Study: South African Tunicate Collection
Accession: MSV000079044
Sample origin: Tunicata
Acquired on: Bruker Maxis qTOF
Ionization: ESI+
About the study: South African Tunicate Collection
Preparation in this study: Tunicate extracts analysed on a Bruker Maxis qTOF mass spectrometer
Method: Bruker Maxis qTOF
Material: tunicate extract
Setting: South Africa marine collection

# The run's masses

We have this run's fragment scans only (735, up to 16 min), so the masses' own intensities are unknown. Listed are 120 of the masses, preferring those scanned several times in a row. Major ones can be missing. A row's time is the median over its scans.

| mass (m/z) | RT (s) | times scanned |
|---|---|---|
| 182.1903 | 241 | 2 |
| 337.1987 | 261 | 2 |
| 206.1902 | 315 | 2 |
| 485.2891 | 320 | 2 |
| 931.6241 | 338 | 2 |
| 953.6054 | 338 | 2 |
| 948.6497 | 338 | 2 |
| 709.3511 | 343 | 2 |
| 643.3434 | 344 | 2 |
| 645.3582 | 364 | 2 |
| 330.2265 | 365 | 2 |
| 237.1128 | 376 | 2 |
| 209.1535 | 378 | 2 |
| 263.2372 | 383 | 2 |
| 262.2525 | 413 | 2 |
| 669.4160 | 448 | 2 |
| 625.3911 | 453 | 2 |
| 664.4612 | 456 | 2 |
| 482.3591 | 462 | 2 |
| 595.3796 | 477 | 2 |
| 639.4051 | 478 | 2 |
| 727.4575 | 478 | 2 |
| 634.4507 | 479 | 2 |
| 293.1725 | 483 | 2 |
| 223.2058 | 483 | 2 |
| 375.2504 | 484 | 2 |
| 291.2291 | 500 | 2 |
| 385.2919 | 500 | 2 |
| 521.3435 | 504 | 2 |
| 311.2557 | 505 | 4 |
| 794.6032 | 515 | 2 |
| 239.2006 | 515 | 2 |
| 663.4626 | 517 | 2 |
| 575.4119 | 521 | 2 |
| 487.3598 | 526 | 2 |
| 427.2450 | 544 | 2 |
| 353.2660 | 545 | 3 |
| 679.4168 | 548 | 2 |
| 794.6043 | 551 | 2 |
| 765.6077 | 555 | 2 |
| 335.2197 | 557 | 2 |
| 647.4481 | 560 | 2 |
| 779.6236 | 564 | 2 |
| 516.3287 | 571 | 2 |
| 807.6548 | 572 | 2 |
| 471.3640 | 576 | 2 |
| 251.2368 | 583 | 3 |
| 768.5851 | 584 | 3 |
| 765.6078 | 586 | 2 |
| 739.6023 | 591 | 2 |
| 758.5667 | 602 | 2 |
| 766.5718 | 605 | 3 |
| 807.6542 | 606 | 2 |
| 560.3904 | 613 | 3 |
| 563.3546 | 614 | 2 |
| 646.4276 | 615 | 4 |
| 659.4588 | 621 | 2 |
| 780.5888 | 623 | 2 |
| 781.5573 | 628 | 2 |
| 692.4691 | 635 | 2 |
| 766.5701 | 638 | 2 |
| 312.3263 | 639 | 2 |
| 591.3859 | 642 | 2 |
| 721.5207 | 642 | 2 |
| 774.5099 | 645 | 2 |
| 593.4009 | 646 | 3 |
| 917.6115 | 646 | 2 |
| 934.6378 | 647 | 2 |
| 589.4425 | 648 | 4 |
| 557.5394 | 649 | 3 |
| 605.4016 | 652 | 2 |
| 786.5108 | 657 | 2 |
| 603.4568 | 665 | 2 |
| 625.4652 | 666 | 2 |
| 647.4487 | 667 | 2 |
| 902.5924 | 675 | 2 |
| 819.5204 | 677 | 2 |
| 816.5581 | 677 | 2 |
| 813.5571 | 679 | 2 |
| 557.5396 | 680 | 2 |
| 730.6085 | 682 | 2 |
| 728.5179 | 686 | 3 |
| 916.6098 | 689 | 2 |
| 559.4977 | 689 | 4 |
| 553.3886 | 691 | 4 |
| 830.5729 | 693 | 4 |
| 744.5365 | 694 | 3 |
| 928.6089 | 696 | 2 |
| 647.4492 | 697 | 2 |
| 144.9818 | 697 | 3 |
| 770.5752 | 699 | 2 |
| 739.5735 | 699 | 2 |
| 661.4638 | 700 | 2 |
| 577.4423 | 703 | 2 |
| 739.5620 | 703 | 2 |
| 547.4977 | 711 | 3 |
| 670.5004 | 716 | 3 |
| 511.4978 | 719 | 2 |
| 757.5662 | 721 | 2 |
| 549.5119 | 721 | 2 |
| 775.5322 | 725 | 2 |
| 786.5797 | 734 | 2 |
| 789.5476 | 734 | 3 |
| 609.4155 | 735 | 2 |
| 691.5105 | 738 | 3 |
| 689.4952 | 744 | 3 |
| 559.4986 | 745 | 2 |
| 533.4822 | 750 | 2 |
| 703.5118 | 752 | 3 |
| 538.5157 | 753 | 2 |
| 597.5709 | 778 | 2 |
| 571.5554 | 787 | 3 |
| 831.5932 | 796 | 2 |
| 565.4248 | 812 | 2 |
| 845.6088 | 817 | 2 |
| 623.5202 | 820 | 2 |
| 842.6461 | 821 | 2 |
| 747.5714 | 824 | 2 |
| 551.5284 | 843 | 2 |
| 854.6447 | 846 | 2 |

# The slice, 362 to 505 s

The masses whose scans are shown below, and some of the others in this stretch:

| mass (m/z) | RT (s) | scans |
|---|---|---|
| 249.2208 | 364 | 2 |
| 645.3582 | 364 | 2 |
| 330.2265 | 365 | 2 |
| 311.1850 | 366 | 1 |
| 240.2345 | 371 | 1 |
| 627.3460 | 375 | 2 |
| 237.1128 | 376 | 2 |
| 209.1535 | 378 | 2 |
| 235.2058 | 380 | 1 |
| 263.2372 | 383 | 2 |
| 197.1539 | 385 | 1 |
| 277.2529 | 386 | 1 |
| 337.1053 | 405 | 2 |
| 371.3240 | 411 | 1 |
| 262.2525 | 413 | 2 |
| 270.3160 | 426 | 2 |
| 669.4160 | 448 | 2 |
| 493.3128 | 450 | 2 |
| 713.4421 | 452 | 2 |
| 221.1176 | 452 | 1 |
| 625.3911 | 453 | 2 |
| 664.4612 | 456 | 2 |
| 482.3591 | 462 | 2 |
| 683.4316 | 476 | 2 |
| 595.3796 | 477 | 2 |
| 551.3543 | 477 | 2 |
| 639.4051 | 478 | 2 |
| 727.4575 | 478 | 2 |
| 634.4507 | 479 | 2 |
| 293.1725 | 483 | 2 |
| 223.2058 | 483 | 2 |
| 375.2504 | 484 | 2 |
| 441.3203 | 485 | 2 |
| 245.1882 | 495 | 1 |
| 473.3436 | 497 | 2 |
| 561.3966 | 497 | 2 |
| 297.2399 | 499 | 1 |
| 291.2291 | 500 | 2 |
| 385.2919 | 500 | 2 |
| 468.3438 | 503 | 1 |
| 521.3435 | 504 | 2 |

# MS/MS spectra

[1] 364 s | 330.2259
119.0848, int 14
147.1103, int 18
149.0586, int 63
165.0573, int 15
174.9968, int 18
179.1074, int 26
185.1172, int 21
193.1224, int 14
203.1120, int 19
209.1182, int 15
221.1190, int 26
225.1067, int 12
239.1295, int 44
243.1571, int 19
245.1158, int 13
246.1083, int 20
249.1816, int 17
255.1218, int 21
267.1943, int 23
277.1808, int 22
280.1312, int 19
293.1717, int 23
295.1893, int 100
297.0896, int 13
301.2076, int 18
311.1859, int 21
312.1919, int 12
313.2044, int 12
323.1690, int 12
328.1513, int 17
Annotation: Tentative composition C17H32NO5+.

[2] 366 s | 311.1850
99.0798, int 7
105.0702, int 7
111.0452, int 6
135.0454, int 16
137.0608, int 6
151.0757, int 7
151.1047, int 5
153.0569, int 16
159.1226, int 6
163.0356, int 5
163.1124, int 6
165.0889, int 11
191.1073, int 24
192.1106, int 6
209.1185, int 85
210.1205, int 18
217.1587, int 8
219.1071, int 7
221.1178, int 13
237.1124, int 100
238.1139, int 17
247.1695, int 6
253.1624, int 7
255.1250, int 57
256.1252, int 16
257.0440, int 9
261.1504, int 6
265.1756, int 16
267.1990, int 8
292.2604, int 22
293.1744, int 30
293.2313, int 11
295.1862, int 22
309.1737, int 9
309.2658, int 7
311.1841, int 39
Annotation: C17H27O5+; most likely C17H26O5 as [M+H]+. No structure assigned. Estimated probability 0.80.
Assigned peaks: 99.0798 C6H11O+; 105.0702 C8H9+; 111.0452 C6H7O2+; 135.0454 C8H7O2+; 137.0608 C8H9O2+; 151.0757 C9H11O2+; 163.1124 C11H15O+; 191.1073 C12H15O2+; 209.1185 C12H17O3+; 217.1587 C15H21O+ loss of C2H6O4; 221.1178 C13H17O3+ loss of C4H10O2; 237.1124 C13H17O4+ loss of C4H10O; 247.1695 C16H23O2+ loss of CH2O2 + H2O; 255.1250 C13H19O5+ loss of C4H8; 261.1504 C16H21O3+; 293.1744 C17H25O4+ loss of H2O; 311.1841 precursor

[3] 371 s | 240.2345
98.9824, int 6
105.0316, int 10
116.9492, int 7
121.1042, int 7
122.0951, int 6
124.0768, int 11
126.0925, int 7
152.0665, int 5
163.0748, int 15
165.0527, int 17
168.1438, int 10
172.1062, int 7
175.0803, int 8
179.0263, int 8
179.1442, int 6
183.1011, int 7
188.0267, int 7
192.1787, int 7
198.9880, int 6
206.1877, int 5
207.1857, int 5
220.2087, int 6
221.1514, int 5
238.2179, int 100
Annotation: Low-mass fragments fit 126.0925 C7H12NO+. No formula scored well. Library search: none.

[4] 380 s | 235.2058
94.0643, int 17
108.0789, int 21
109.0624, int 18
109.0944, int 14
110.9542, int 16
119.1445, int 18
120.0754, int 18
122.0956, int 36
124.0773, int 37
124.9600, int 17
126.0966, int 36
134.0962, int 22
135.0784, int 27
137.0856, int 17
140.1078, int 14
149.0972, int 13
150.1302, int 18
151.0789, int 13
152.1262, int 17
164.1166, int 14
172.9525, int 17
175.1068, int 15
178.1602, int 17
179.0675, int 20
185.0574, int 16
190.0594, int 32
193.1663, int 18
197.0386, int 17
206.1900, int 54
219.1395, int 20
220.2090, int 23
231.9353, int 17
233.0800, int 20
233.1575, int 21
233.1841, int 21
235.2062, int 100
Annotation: Low-mass fragments fit 149.0972 C10H13O+. No formula scored well. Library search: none.

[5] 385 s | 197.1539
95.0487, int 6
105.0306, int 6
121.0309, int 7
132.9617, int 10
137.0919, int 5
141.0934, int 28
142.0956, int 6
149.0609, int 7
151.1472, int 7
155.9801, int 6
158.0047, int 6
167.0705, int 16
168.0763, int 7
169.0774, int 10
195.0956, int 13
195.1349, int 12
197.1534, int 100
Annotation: Tentative composition C12H21O2+. This scan alone may not settle the call.

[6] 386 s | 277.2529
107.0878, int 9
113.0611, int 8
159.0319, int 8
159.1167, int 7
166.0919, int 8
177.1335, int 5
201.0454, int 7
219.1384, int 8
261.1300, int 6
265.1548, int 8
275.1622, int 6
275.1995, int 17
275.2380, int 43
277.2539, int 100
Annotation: Composition C19H33O+; not identified further. This scan alone may not settle the call.

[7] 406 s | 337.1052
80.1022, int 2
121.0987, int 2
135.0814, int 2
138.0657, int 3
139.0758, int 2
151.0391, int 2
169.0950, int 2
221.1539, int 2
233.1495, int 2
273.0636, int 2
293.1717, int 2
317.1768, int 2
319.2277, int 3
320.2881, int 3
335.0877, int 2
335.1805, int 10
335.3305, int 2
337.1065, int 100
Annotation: Tentative composition C18H18NaO5+. Another ion of the same compound would help confirm this.

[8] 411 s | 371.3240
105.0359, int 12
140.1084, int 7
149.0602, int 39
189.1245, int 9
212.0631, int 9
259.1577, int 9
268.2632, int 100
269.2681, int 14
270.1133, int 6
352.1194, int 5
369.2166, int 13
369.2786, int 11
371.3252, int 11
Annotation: Low-mass fragments fit 140.1084 C8H14NO+. Ranked ion formulas (unconfirmed): C21H43N2O3+, score 0.26. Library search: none.

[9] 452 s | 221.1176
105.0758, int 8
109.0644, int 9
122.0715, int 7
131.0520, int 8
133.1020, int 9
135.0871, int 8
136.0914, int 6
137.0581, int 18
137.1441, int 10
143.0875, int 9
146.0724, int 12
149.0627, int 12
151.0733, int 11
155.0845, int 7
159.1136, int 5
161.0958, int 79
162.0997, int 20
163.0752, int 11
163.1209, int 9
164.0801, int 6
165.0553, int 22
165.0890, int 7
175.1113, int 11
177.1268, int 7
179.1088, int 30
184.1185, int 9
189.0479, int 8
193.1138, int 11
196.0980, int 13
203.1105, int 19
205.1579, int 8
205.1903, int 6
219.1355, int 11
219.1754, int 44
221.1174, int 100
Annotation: C13H17O3+; most likely C13H16O3 as [M+H]+. No structure assigned.

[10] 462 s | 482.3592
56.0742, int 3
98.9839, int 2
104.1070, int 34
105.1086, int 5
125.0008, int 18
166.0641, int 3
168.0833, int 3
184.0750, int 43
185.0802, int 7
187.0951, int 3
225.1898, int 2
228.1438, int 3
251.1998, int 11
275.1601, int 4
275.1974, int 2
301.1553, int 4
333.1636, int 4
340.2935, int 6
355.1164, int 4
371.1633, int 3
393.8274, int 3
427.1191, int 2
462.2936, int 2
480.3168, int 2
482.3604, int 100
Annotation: Composition C24H53NO6P+; not identified further. This scan alone may not settle the call.

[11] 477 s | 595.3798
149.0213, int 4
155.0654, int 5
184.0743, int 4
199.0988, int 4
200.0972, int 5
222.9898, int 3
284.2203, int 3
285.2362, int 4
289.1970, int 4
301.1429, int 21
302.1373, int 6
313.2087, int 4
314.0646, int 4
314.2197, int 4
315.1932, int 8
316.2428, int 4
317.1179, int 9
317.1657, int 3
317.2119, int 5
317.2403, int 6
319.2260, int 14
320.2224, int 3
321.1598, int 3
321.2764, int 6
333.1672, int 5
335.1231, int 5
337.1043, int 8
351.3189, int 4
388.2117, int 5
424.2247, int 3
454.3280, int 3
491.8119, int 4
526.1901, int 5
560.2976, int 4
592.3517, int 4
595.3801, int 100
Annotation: Tentative composition C31H56NaO9+. Another ion of the same compound would help confirm this.

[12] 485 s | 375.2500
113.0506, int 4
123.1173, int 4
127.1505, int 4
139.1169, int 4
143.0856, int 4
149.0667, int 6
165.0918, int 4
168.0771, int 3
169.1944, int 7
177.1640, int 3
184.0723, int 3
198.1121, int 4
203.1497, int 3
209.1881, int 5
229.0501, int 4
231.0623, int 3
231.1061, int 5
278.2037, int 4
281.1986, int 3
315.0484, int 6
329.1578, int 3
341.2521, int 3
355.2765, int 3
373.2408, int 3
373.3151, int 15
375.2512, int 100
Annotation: Low-mass fragments fit 169.1944 C12H25+, 143.0856 C11H11+, 123.1173 C9H15+. No formula scored well. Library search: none.

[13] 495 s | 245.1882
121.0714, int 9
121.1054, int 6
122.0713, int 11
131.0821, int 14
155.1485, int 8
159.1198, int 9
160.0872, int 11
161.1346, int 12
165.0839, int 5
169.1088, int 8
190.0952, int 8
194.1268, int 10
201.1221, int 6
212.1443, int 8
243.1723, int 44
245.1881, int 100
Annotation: Tentative composition C15H26NaO+. Another ion of the same compound would help confirm this.

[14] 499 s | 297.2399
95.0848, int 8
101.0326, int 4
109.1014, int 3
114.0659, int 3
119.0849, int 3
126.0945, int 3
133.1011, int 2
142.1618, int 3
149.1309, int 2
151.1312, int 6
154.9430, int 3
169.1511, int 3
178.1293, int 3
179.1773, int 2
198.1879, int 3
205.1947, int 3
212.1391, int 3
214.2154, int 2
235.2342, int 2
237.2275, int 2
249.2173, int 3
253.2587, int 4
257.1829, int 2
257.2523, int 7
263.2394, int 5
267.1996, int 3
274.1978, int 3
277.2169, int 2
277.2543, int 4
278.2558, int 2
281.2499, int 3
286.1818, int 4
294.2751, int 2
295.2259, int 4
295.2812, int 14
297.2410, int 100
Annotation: No formula scored well. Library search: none.

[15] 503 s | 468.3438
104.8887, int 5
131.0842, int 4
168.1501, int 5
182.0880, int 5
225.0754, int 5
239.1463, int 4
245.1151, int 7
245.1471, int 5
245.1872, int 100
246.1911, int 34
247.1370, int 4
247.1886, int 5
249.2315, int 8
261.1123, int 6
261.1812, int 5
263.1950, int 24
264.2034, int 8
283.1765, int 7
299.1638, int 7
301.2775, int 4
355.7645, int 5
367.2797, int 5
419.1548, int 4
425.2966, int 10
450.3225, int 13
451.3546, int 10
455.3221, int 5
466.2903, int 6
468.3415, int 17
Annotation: Tentative composition C30H46NO3+. This scan alone may not settle the call. Some main peaks are unassigned, so the spectrum may be mixed.

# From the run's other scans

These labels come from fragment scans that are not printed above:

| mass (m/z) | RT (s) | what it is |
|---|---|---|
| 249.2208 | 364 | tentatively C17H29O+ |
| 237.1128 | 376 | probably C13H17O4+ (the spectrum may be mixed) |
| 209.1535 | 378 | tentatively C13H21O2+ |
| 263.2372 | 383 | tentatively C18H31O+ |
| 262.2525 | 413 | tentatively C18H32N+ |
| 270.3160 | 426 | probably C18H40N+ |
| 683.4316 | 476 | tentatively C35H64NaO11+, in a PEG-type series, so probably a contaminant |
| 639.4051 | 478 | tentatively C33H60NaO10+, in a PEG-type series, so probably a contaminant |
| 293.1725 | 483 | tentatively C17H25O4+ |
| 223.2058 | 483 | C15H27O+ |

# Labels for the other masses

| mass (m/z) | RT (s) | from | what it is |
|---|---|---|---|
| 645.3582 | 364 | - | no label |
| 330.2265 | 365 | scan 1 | tentatively C17H32NO5+ |
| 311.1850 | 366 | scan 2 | probably C17H26O5 [M+H]+ |
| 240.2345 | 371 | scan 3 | no label |
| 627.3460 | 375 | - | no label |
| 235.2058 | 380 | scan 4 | no label |
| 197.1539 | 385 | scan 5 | tentatively C12H21O2+ |
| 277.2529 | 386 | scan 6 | probably C19H33O+ |
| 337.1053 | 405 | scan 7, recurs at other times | tentatively C18H18NaO5+ (perhaps background, or a peak's tail) |
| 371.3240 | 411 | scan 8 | no label |
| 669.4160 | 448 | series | likely a PEG-type polymer or detergent, one of a series 44.026 Da apart in neutral mass |
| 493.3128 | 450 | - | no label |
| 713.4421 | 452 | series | likely a PEG-type polymer or detergent, one of a series 44.026 Da apart in neutral mass |
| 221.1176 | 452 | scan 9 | probably C13H16O3 [M+H]+ |
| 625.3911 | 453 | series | likely a PEG-type polymer or detergent, one of a series 44.026 Da apart in neutral mass |
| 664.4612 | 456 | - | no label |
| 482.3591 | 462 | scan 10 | probably C24H53NO6P+ |
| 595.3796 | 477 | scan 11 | tentatively C31H56NaO9+, in a PEG-type series, so probably a contaminant |
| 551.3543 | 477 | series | likely a PEG-type polymer or detergent, one of a series 44.026 Da apart in neutral mass |
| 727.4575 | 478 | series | likely a PEG-type polymer or detergent, one of a series 44.026 Da apart in neutral mass |
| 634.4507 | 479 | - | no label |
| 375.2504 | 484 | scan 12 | no label |
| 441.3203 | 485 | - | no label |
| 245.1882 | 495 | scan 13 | tentatively C15H26NaO+ |
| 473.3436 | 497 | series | likely a PEG-type polymer or detergent, one of a series 44.026 Da apart in neutral mass |
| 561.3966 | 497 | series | likely a PEG-type polymer or detergent, one of a series 44.026 Da apart in neutral mass |
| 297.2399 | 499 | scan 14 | no label |
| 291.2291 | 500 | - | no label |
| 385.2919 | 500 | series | likely a PEG-type polymer or detergent, one of a series 44.026 Da apart in neutral mass |
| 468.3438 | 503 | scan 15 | tentatively C30H46NO3+ (the spectrum may be mixed) |
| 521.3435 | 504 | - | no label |